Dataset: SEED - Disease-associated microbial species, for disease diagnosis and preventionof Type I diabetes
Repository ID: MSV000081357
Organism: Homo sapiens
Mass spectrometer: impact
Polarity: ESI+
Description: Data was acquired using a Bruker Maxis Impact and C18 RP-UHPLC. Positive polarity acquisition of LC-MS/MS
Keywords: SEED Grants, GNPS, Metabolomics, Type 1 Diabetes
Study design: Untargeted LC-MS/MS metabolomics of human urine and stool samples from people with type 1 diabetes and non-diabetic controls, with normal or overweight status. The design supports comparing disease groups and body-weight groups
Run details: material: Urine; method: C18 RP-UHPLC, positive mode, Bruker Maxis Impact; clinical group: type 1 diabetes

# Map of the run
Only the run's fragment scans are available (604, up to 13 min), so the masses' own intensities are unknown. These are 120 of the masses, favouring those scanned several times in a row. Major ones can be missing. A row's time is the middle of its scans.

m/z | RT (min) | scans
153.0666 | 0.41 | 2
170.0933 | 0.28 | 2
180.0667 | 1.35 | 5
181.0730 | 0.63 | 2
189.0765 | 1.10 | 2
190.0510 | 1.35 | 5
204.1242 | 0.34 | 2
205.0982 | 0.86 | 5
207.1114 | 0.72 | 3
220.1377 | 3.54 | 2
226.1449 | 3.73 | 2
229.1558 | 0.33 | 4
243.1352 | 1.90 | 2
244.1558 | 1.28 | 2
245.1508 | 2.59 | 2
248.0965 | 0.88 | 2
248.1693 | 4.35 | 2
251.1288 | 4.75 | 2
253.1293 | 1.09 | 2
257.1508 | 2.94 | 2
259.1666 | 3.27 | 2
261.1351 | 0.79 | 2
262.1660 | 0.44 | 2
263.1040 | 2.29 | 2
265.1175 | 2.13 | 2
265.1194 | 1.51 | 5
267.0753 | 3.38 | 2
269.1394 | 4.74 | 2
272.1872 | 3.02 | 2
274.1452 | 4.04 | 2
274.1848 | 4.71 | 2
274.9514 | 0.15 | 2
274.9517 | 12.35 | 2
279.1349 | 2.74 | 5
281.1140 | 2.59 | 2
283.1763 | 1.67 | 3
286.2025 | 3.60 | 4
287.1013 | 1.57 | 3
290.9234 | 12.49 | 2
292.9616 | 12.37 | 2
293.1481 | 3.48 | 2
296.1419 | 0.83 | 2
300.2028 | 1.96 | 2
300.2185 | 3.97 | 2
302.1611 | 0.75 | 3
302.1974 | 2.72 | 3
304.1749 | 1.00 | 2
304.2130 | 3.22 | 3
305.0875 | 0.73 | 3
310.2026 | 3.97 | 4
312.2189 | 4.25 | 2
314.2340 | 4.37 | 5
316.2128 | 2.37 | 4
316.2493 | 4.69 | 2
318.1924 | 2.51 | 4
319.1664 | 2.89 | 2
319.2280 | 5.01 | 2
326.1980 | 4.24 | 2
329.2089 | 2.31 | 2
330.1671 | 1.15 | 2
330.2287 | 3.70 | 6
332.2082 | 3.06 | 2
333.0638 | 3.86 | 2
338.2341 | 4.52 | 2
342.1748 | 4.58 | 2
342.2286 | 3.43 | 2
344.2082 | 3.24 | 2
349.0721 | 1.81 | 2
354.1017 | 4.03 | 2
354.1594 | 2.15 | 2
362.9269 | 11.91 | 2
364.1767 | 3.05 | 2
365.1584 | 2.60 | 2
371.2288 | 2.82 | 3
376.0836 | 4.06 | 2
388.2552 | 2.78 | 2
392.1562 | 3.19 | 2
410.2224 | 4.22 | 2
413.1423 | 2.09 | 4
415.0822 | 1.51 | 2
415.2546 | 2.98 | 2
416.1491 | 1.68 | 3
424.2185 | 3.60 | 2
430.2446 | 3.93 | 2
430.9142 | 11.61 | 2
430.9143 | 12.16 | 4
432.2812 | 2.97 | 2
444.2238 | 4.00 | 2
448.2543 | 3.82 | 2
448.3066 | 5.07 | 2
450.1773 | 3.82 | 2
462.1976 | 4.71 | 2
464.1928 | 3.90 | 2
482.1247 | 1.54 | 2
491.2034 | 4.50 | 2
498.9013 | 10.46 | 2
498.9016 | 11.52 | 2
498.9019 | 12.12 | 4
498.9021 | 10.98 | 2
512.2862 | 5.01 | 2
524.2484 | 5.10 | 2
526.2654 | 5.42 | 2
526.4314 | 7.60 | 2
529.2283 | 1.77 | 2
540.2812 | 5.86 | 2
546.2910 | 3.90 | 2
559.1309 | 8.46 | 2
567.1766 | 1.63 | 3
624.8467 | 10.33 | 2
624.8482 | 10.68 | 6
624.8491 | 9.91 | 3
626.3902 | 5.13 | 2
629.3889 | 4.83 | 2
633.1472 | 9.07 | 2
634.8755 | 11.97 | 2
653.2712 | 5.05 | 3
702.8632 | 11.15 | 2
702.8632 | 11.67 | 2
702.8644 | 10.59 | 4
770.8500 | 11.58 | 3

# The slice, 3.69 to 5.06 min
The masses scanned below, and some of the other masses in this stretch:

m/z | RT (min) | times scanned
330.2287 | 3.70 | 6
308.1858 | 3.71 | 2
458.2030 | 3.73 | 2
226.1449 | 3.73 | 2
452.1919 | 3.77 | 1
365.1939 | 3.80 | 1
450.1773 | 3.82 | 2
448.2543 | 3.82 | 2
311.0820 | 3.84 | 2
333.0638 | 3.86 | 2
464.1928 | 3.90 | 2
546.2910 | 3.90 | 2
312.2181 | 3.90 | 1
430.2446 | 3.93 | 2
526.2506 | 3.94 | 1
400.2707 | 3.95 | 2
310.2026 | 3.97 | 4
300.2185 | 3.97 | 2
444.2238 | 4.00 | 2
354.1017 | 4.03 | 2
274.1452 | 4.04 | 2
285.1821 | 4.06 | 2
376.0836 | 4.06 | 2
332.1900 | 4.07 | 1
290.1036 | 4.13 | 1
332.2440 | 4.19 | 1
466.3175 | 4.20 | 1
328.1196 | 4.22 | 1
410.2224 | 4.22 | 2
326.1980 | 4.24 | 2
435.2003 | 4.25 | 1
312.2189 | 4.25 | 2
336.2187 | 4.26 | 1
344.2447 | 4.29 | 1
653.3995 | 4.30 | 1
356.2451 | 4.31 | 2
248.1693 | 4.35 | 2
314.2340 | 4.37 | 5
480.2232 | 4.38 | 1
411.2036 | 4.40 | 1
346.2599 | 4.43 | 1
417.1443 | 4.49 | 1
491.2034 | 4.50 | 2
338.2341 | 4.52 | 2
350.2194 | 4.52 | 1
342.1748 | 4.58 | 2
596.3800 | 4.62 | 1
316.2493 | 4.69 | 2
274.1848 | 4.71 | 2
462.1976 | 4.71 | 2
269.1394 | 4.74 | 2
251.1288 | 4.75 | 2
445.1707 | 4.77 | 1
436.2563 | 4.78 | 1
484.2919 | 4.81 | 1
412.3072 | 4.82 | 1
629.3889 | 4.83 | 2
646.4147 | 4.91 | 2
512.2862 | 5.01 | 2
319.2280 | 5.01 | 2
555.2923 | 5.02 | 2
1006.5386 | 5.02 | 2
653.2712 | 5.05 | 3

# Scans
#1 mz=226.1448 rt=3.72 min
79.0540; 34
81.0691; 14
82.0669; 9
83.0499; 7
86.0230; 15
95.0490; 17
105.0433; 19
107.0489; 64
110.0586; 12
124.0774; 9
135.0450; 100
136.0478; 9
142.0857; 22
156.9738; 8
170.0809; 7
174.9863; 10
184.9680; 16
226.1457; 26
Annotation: Tentative composition C12H20NO3+. The call may need more than this one scan.

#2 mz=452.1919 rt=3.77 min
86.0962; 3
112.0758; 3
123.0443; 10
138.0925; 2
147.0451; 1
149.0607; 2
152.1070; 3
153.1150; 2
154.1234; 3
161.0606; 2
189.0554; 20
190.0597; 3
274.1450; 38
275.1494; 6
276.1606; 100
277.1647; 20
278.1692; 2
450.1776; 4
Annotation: The ion is C22H30NO9+. Likely class: Organooxygen compounds.
Annotated peaks: m/z 123.0443 C7H7O2+ | m/z 189.0554 C11H9O3+ | m/z 274.1450 C16H20NO3+ | m/z 276.1606 C16H22NO3+

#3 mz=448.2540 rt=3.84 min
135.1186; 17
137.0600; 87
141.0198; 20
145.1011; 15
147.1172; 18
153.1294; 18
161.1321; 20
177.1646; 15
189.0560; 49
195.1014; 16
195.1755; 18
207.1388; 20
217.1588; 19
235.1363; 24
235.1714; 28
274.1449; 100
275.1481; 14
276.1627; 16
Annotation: Small ions: 147.1172 C11H15+, 145.1011 C11H13+. No confident formula. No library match.

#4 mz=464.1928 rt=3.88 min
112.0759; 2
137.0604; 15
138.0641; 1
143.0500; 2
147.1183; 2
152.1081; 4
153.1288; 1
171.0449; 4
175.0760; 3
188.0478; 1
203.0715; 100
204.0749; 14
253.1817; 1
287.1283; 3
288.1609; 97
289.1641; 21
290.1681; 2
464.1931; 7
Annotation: Ion C23H30NO9+, likely [M+H]+ of C23H29NO9; structure open. Likely class: Organooxygen compounds.
Possible structures for C23H29NO9 [M+H]+ (probability): 0.21 COc1cc(C=CC=CC(=O)N2CCCCC2)ccc1OC1OC(C(=O)O)C(O)C(O)C1O (in silico) | 0.03 COc1ccc(C=CC=CC(=O)N2CCCCC2)cc1OC1OC(C(=O)O)C(O)C(O)C1O (in silico) | 0.76 not listed
Annotated peaks: m/z 137.0604 C8H9O2+ | m/z 152.1081 C9H14NO+ | m/z 203.0715 C12H11O3+ | m/z 288.1609 C17H22NO3+ | m/z 464.1931 precursor

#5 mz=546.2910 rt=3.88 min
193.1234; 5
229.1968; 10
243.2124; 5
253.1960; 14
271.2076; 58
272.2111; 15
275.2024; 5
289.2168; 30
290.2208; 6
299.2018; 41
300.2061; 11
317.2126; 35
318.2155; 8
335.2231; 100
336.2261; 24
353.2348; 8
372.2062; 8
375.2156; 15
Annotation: Ion C26H44NO11+, likely [M+NH4]+ of C26H40O11; structure open.
Annotated peaks: m/z 193.1234 C12H17O2+ | m/z 229.1968 C17H25+ | m/z 243.2124 C18H27+ | m/z 253.1960 C19H25+ | m/z 271.2076 C19H27O+ | m/z 275.2024 C18H27O2+ | m/z 289.2168 C19H29O2+ | m/z 299.2018 C20H27O2+ | m/z 317.2126 C20H29O3+ | m/z 335.2231 C20H31O4+ | m/z 353.2348 C20H33O5+

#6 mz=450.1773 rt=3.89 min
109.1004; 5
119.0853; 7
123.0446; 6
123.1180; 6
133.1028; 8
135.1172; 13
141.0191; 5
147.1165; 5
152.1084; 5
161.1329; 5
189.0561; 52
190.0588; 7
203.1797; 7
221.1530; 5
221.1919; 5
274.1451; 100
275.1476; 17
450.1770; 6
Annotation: Ion C22H28NO9+, likely [M+H]+ of C22H27NO9; structure open.
Possible structures for C22H27NO9 [M+H]+ (probability): 0.19 O=C(O)C1OC(Oc2cc(C=CC=CC(=O)N3CCCCC3)ccc2O)C(O)C(O)C1O | 0.07 O=C(O)C1OC(Oc2ccc(C=CC=CC(=O)N3CCCCC3)cc2O)C(O)C(O)C1O (in silico) | 0.74 not listed
Annotated peaks: m/z 119.0853 C9H11+ | m/z 123.0446 C7H7O2+ | m/z 123.1180 C9H15+ | m/z 135.1172 C10H15+ | m/z 141.0191 C6H5O4+ | m/z 147.1165 C11H15+ | m/z 152.1084 C9H14NO+ | m/z 161.1329 C12H17+ | m/z 189.0561 C11H9O3+ | m/z 203.1797 C15H23+ | m/z 274.1451 C16H20NO3+ | m/z 450.1770 precursor

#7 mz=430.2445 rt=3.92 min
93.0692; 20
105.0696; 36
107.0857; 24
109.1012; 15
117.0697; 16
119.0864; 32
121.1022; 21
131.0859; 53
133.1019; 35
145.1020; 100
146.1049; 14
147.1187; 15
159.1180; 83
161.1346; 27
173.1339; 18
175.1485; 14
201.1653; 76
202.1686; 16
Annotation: Ion C21H36NO8+, likely [M+NH4]+ of C21H32O8; structure open.
Annotated peaks: m/z 105.0696 C8H9+ | m/z 107.0857 C8H11+ | m/z 109.1012 C8H13+ | m/z 117.0697 C9H9+ | m/z 119.0864 C9H11+ | m/z 121.1022 C9H13+ | m/z 131.0859 C10H11+ | m/z 133.1019 C10H13+ | m/z 145.1020 C11H13+ | m/z 159.1180 C12H15+ | m/z 173.1339 C13H17+ | m/z 175.1485 C13H19+ | m/z 201.1653 C15H21+

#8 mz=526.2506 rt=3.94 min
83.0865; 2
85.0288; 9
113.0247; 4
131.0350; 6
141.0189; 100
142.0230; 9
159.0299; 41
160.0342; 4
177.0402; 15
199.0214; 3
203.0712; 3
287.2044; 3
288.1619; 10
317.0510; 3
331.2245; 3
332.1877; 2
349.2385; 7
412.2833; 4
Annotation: Ion C22H40NO13+, likely [M+NH4]+ of C22H36O13; structure open.
Annotated peaks: m/z 85.0288 C4H5O2+ | m/z 113.0247 C5H5O3+ | m/z 131.0350 C5H7O4+ | m/z 141.0189 C6H5O4+ | m/z 159.0299 C6H7O5+ | m/z 177.0402 C6H9O6+ | m/z 349.2385 C21H33O4+

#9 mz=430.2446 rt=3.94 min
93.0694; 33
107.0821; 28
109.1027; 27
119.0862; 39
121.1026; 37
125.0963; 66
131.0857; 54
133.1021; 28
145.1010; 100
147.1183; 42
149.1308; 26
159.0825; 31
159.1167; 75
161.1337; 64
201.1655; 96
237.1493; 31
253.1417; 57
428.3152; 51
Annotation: The ion is C21H36NO8+. A better scan would help confirm this.

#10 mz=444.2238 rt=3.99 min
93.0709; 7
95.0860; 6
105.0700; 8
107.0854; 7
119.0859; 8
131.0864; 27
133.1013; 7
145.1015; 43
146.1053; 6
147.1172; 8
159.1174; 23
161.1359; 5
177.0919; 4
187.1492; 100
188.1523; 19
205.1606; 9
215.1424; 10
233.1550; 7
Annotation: Ion C21H34NO9+, likely [M+NH4]+ of C21H30O9; structure open.
Annotated peaks: m/z 93.0709 C7H9+ | m/z 95.0860 C7H11+ | m/z 105.0700 C8H9+ | m/z 107.0854 C8H11+ | m/z 119.0859 C9H11+ | m/z 131.0864 C10H11+ | m/z 133.1013 C10H13+ | m/z 145.1015 C11H13+ | m/z 147.1172 C11H15+ | m/z 159.1174 C12H15+ | m/z 187.1492 C14H19+ | m/z 233.1550 C15H21O2+

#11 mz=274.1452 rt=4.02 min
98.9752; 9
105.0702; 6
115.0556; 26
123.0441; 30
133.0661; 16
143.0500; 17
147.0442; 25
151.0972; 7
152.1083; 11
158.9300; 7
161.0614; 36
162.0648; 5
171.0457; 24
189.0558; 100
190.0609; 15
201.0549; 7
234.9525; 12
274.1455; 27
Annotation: Small ions: 151.0972 C6H15O4+, 105.0702 C8H9+. No confident formula. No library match.

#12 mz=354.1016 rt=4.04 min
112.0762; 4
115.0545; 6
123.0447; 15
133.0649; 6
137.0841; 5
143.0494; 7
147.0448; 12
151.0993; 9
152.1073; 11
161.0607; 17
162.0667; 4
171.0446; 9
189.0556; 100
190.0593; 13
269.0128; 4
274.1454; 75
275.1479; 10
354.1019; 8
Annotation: Ion C16H20NO6S+, likely [M+H]+ of C16H19NO6S; structure open.
Possible structures for C16H19NO6S [M+H]+ (probability): 0.08 O=C(C=CC=Cc1ccc(O)c(OS(=O)(=O)O)c1)N1CCCCC1 (in silico) | 0.07 O=C(C=CC=Cc1ccc(OS(=O)(=O)O)c(O)c1)N1CCCCC1 (in silico) | 0.85 not listed
Annotated peaks: m/z 112.0762 C6H10NO+ | m/z 115.0545 C9H7+ | m/z 123.0447 C7H7O2+ | m/z 133.0649 C9H9O+ | m/z 143.0494 C10H7O+ | m/z 147.0448 C9H7O2+ | m/z 152.1073 C9H14NO+ | m/z 161.0607 C10H9O2+ | m/z 171.0446 C11H7O2+ | m/z 189.0556 C11H9O3+ | m/z 269.0128 C11H9O6S+ (loss of C5H11N) | m/z 274.1454 C16H20NO3+ (loss of SO3) | m/z 354.1019 precursor

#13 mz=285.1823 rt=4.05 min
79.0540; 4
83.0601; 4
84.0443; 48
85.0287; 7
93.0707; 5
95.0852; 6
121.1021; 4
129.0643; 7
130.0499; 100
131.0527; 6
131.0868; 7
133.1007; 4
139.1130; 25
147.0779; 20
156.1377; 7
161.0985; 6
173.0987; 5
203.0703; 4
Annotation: The ion is C14H25N2O4+. Likely class: Carboxylic acids and derivatives.
Annotated peaks: m/z 83.0601 C4H7N2+ | m/z 84.0443 C4H6NO+ | m/z 85.0287 C4H5O2+ | m/z 93.0707 C7H9+ | m/z 95.0852 C7H11+ | m/z 130.0499 C5H8NO3+ | m/z 131.0868 C10H11+ | m/z 139.1130 C9H15O+ | m/z 147.0779 C5H11N2O3+

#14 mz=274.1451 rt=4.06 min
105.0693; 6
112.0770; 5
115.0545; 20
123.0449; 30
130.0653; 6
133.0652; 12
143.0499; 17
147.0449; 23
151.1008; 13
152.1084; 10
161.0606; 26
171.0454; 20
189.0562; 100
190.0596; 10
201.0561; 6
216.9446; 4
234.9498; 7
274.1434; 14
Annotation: The ion is C16H20NO3+.
Annotated peaks: m/z 105.0693 C8H9+ | m/z 112.0770 C6H10NO+ | m/z 115.0545 C9H7+ | m/z 123.0449 C7H7O2+ | m/z 130.0653 C9H8N+ | m/z 133.0652 C9H9O+ | m/z 143.0499 C10H7O+ | m/z 147.0449 C9H7O2+ | m/z 152.1084 C9H14NO+ | m/z 161.0606 C10H9O2+ | m/z 171.0454 C11H7O2+ | m/z 189.0562 C11H9O3+ (loss of C5H11N) | m/z 201.0561 C12H9O3+ (loss of C4H11N) | m/z 274.1434 precursor

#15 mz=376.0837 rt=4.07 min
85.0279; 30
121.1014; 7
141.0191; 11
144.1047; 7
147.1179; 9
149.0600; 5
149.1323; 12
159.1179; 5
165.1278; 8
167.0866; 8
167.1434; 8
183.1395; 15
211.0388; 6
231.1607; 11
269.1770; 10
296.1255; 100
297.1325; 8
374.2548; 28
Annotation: Comes out with scan 12, and together they fit one molecule, C16H19NO6S, as [M+H]+ there and [M+Na]+ here. The ion is then C16H19NNaO6S+.
Annotated peaks: m/z 85.0279 C4H5O2+ | m/z 121.1014 C9H13+ | m/z 141.0191 C6H5O4+ | m/z 147.1179 C11H15+ | m/z 149.0600 C9H9O2+ | m/z 149.1323 C11H17+ | m/z 159.1179 C12H15+ | m/z 165.1278 C11H17O+ | m/z 211.0388 C13H7O3+ | m/z 296.1255 C16H19NNaO3+ (loss of SO3)

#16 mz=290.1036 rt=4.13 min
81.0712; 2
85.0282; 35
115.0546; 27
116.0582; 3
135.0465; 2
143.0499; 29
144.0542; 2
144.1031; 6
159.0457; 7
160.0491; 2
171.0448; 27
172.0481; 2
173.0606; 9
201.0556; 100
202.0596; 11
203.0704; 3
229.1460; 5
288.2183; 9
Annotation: The ion is C15H16NO5+. Likely class: Carboxylic acids and derivatives.
Annotated peaks: m/z 85.0282 C4H5O2+ | m/z 115.0546 C9H7+ | m/z 143.0499 C10H7O+ | m/z 171.0448 C11H7O2+ | m/z 173.0606 C11H9O2+ | m/z 201.0556 C12H9O3+ (loss of C3H7NO2)

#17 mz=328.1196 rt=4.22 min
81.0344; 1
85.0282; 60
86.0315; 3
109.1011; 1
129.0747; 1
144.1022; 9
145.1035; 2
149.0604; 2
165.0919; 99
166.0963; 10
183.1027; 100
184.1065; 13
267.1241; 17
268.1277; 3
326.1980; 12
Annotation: Level 4: C18H17NO5 | [M+H]+.
Annotated peaks: m/z 85.0282 C4H5O2+ | m/z 165.0919 C10H13O2+

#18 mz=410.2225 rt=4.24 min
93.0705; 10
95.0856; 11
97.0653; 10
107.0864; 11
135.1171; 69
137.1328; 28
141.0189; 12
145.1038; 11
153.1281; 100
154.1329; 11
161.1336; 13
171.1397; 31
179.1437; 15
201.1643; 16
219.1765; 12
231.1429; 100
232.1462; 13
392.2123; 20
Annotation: Ion C18H36NO7S+, likely [M+H]+ of C18H35NO7S; structure open.
Annotated peaks: m/z 93.0705 C7H9+ | m/z 95.0856 C7H11+ | m/z 97.0653 C6H9O+ | m/z 107.0864 C8H11+ | m/z 135.1171 C10H15+ | m/z 137.1328 C10H17+ | m/z 141.0189 C6H5O4+ | m/z 153.1281 C10H17O+ | m/z 161.1336 C12H17+ | m/z 179.1437 C12H19O+ | m/z 201.1643 C15H21+ | m/z 231.1429 C12H23O2S+ | m/z 392.2123 C18H34NO6S+ (loss of H2O)

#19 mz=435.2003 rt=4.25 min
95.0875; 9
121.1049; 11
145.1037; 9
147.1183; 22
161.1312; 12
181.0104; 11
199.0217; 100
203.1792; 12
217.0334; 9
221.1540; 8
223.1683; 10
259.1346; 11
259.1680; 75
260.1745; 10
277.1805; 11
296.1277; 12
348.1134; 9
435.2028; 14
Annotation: Ion C21H32NaO8+, likely [M+Na]+ of C21H32O8; structure open.
Annotated peaks: m/z 181.0104 C6H6NaO5+ | m/z 199.0217 C6H8NaO6+ | m/z 203.1792 C15H23+ | m/z 217.0334 C6H10NaO7+ | m/z 221.1540 C14H21O2+ | m/z 223.1683 C12H24NaO2+ | m/z 259.1346 C16H19O3+ | m/z 259.1680 C15H24NaO2+ | m/z 277.1805 C17H25O3+ | m/z 296.1277 C15H20O6+• | m/z 435.2028 precursor

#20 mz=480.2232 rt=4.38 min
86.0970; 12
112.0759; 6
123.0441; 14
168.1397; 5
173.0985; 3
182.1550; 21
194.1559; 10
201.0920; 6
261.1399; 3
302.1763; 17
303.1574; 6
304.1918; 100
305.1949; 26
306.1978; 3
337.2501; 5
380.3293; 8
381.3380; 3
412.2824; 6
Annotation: Ion C24H34NO9+, likely [M+H]+ of C24H33NO9; structure open.
Annotated peaks: m/z 86.0970 C5H12N+ | m/z 112.0759 C6H10NO+ | m/z 123.0441 C7H7O2+ | m/z 168.1397 C10H18NO+ | m/z 182.1550 C11H20NO+ | m/z 201.0920 C13H13O2+ | m/z 302.1763 C18H24NO3+ | m/z 304.1918 C18H26NO3+

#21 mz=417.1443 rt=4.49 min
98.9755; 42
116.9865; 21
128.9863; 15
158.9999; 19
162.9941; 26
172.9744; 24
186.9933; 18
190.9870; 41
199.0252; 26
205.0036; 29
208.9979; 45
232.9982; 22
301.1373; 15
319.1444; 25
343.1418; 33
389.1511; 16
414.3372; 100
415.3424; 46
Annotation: Reads as metal adduct ion.

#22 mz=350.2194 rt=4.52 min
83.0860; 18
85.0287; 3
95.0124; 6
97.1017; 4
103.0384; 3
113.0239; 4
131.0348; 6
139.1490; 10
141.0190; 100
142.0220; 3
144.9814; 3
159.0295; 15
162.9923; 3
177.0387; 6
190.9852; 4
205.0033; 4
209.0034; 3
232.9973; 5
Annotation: Ion C16H32NO7+, likely [M+NH4]+ of C16H28O7; structure open.
Possible structures for C16H28O7 [M+NH4]+ (probability): 0.27 CC1CCC(C(C)C)C(OC2OC(C(=O)O)C(O)C(O)C2O)C1 | 0.73 not listed
Annotated peaks: m/z 83.0860 C6H11+ | m/z 95.0124 C5H3O2+ | m/z 113.0239 C5H5O3+ | m/z 131.0348 C5H7O4+ | m/z 139.1490 C10H19+ | m/z 141.0190 C6H5O4+ | m/z 159.0295 C6H7O5+

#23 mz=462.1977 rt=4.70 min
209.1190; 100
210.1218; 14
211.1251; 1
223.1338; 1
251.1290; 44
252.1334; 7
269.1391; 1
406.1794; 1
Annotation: Ion C20H32NO11+, likely [M+NH4]+ of C20H28O11; structure open.

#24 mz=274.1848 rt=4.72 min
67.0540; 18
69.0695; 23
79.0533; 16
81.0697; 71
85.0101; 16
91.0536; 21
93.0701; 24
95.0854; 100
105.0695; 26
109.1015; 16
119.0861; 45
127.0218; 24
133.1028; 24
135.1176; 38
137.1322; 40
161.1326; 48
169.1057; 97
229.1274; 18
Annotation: Tentative composition C14H28NO2S+.
Annotated peaks: m/z 67.0540 C5H7+ | m/z 69.0695 C5H9+ | m/z 81.0697 C6H9+ | m/z 85.0101 C4H5S+ | m/z 91.0536 C7H7+ | m/z 93.0701 C7H9+ | m/z 95.0854 C7H11+ | m/z 105.0695 C8H9+ | m/z 109.1015 C8H13+ | m/z 119.0861 C9H11+ | m/z 127.0218 C6H7OS+ | m/z 135.1176 C10H15+ | m/z 137.1322 C10H17+ | m/z 161.1326 C12H17+ | m/z 169.1057 C10H17S+ | m/z 229.1274 C12H21O2S+ (loss of C2H7N)

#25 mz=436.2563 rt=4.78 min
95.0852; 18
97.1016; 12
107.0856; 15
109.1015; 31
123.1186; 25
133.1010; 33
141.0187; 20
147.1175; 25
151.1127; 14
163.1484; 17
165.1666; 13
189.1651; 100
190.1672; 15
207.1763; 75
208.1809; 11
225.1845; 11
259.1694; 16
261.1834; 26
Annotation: Ion C20H38NO9+, likely [M+NH4]+ of C20H34O9; structure open.
Annotated peaks: m/z 95.0852 C7H11+ | m/z 97.1016 C7H13+ | m/z 107.0856 C8H11+ | m/z 109.1015 C8H13+ | m/z 133.1010 C10H13+ | m/z 141.0187 C6H5O4+ | m/z 147.1175 C11H15+ | m/z 151.1127 C10H15O+ | m/z 163.1484 C12H19+ | m/z 189.1651 C14H21+ | m/z 259.1694 C17H23O2+

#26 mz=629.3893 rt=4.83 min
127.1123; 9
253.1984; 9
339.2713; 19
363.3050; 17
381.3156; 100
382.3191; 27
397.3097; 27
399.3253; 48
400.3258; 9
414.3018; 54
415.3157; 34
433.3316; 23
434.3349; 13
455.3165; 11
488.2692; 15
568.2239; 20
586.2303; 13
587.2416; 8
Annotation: Tentative composition C33H57O11+. A better scan would help confirm this. Much of the strong signal is not assigned to this ion.

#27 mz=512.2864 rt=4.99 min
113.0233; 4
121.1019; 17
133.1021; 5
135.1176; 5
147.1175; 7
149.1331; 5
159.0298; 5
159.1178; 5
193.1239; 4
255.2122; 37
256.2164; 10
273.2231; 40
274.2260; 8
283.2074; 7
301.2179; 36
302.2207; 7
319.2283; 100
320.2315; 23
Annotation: Ion C26H42NO9+, likely [M+NH4]+ of C26H38O9; structure open.
Annotated peaks: m/z 113.0233 C5H5O3+ | m/z 121.1019 C9H13+ | m/z 133.1021 C10H13+ | m/z 135.1176 C10H15+ | m/z 147.1175 C11H15+ | m/z 149.1331 C11H17+ | m/z 159.0298 C6H7O5+ | m/z 159.1178 C12H15+ | m/z 193.1239 C12H17O2+ | m/z 255.2122 C19H27+ | m/z 273.2231 C19H29O+ | m/z 283.2074 C20H27O+ | m/z 301.2179 C20H29O2+ | m/z 319.2283 C20H31O3+

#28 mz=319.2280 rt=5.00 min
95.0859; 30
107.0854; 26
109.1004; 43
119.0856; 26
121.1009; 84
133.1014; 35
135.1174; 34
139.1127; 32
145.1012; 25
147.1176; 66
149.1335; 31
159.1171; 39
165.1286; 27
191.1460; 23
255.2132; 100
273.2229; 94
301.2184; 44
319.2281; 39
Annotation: Ion C20H31O3+, likely [M+H]+ of C20H30O3; structure open. Likely class: Prenol lipids.
Possible structures (probability): 0.23 Isosteviol, CC12CCC3C(CCC4C(C)(C(=O)O)CCCC34C)(CC1=O)C2 as [M+H]+ | 0.12 Steviol, C=C1CC23CCC4C(C)(C(=O)O)CCCC4(C)C2CCC1(O)C3 as [M+H]+ | 0.08 C=C1CCC2C(C)(C(=O)O)CCCC2(C)C1CCC(=CCO)CO as [M+H-H2O]+ | 0.57 not listed
Annotated peaks: m/z 95.0859 C7H11+ | m/z 107.0854 C8H11+ | m/z 119.0856 C9H11+ | m/z 121.1009 C9H13+ | m/z 133.1014 C10H13+ | m/z 135.1174 C10H15+ | m/z 139.1127 C9H15O+ | m/z 145.1012 C11H13+ | m/z 147.1176 C11H15+ | m/z 149.1335 C11H17+ | m/z 159.1171 C12H15+ | m/z 165.1286 C11H17O+ | m/z 273.2229 C19H29O+ (loss of CH2O2) | m/z 301.2184 C20H29O2+ (loss of H2O) | m/z 319.2281 precursor

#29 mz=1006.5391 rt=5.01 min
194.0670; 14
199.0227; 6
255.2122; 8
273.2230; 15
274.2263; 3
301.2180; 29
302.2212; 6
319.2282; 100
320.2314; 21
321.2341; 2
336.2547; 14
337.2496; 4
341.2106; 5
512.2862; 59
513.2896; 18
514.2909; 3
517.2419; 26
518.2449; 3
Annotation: Comes out with scan 27, and the two masses fit one molecule, C26H38O9, as [M+NH4]+ there and [2M+NH4]+ here. That would make the ion C52H80NO18+.
Annotated peaks: m/z 194.0670 C6H12NO6+ | m/z 255.2122 C19H27+ | m/z 273.2230 C19H29O+ | m/z 301.2180 C20H29O2+ | m/z 319.2282 C20H31O3+ | m/z 336.2547 C20H34NO3+ | m/z 512.2862 C26H42NO9+ | m/z 517.2419 C38H31NO+•

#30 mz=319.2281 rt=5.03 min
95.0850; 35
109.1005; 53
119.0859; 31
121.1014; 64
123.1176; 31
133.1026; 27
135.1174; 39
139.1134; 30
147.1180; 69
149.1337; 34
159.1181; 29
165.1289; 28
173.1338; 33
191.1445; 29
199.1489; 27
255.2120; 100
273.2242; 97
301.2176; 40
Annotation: Ion C20H31O3+, likely [M+H]+ of C20H30O3; structure open.
Possible structures (probability): 0.12 Isosteviol, CC12CCC3C(CCC4C(C)(C(=O)O)CCCC34C)(CC1=O)C2 as [M+H]+ | 0.09 Steviol, C=C1CC23CCC4C(C)(C(=O)O)CCCC4(C)C2CCC1(O)C3 as [M+H]+ | 0.07 C=C1CCC2C(C)(C(=O)O)CCCC2(C)C1CCC(=CCO)CO as [M+H-H2O]+ | 0.05 CC(C)C1=CC2(O)CCC3C(C)(C)CCCC34C(=O)OC24CC1 as [M+H]+ | 0.67 not listed
Annotated peaks: m/z 95.0850 C7H11+ | m/z 119.0859 C9H11+ | m/z 121.1014 C9H13+ | m/z 123.1176 C9H15+ | m/z 133.1026 C10H13+ | m/z 135.1174 C10H15+ | m/z 147.1180 C11H15+ | m/z 149.1337 C11H17+ | m/z 159.1181 C12H15+ | m/z 165.1289 C11H17O+ | m/z 173.1338 C13H17+ | m/z 191.1445 C13H19O+ | m/z 199.1489 C15H19+ | m/z 255.2120 C19H27+ (loss of CH2O2 + H2O) | m/z 301.2176 C20H29O2+ (loss of H2O)

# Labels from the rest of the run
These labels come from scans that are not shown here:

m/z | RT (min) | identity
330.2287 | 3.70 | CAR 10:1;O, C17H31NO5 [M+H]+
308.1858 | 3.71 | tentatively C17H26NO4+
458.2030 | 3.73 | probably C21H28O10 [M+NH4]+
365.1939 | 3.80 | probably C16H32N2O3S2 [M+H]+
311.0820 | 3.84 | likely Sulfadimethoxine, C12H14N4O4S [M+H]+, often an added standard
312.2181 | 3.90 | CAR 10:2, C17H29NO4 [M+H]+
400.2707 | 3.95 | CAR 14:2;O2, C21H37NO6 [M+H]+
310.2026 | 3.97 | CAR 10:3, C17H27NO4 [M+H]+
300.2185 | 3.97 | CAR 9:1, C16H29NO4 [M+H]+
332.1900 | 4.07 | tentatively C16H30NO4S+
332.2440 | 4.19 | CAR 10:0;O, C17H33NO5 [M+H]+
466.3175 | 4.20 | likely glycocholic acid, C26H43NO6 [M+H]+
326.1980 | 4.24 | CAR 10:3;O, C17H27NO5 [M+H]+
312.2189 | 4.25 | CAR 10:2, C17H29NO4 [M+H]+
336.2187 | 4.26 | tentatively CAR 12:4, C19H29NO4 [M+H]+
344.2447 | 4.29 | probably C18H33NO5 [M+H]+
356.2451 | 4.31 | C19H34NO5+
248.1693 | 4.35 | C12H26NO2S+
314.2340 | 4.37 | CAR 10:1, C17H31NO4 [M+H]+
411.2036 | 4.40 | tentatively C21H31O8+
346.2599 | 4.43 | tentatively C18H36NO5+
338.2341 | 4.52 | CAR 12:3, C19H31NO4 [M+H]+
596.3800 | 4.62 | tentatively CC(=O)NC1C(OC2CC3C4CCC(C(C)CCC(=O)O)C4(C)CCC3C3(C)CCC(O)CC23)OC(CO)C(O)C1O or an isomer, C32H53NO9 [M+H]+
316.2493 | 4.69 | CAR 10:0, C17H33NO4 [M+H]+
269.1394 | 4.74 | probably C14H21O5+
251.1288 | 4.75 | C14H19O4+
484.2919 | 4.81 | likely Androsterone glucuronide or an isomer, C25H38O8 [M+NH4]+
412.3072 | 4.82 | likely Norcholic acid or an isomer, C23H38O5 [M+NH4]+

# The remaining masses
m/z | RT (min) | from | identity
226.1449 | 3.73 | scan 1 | tentatively C12H20NO3+
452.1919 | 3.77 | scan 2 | C22H30NO9+
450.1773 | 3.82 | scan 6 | probably C22H27NO9 [M+H]+
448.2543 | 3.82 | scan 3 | not assigned
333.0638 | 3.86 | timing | probably [M+Na]+ of the molecule that gives 311.0820 (likely Sulfadimethoxine), often an added standard
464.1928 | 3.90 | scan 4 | probably C23H29NO9 [M+H]+
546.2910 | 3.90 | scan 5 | probably C26H40O11 [M+NH4]+
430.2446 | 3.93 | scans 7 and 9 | probably C21H32O8 [M+NH4]+
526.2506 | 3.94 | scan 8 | probably C22H36O13 [M+NH4]+
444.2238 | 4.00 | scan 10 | probably C21H30O9 [M+NH4]+
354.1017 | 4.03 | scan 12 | probably C16H19NO6S [M+H]+
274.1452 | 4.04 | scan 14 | C16H20NO3+
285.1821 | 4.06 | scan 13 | C14H25N2O4+
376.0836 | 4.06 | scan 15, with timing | probably [M+Na]+ of the molecule that gives 354.1017 (C16H19NO6S)
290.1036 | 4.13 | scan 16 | C15H16NO5+
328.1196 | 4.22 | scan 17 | probably C18H17NO5 [M+H]+
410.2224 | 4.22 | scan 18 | probably C18H35NO7S [M+H]+
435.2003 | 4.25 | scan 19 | probably C21H32O8 [M+Na]+
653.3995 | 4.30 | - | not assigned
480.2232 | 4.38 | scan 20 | probably C24H33NO9 [M+H]+
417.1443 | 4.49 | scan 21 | probably a metal adduct ion
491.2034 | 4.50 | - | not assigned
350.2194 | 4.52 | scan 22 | probably C16H28O7 [M+NH4]+
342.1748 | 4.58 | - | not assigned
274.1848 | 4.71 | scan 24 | tentatively C14H28NO2S+
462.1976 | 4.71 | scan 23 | probably C20H28O11 [M+NH4]+
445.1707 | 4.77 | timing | probably [M+H]+ of the molecule that gives 462.1976 (C20H28O11)
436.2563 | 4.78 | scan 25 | probably C20H34O9 [M+NH4]+
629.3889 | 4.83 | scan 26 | tentatively C33H57O11+ (the spectrum may be mixed)
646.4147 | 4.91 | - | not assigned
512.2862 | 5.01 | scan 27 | probably C26H38O9 [M+NH4]+
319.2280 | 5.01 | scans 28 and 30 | probably C20H30O3 [M+H]+
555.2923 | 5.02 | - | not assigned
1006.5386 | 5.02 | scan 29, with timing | probably [2M+NH4]+ of the molecule that gives 512.2862 (C26H38O9)
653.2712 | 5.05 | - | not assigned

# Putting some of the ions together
- At 3.84 min, 2 masses probably come from one molecule, likely Sulfadimethoxine (C12H14N4O4S), often an added standard: 311.0820 [M+H]+ and 333.0638 [M+Na]+.
- At 4.03 min, 2 masses probably come from one molecule, C16H19NO6S: 354.1017 [M+H]+ and 376.0836 [M+Na]+.
- At 4.71 min, 2 masses probably come from one molecule, C20H28O11: 462.1976 [M+NH4]+ and 445.1707 [M+H]+.
- At 5.01 min, 2 masses probably come from one molecule, C26H38O9: 512.2862 [M+NH4]+ and 1006.5386 [2M+NH4]+.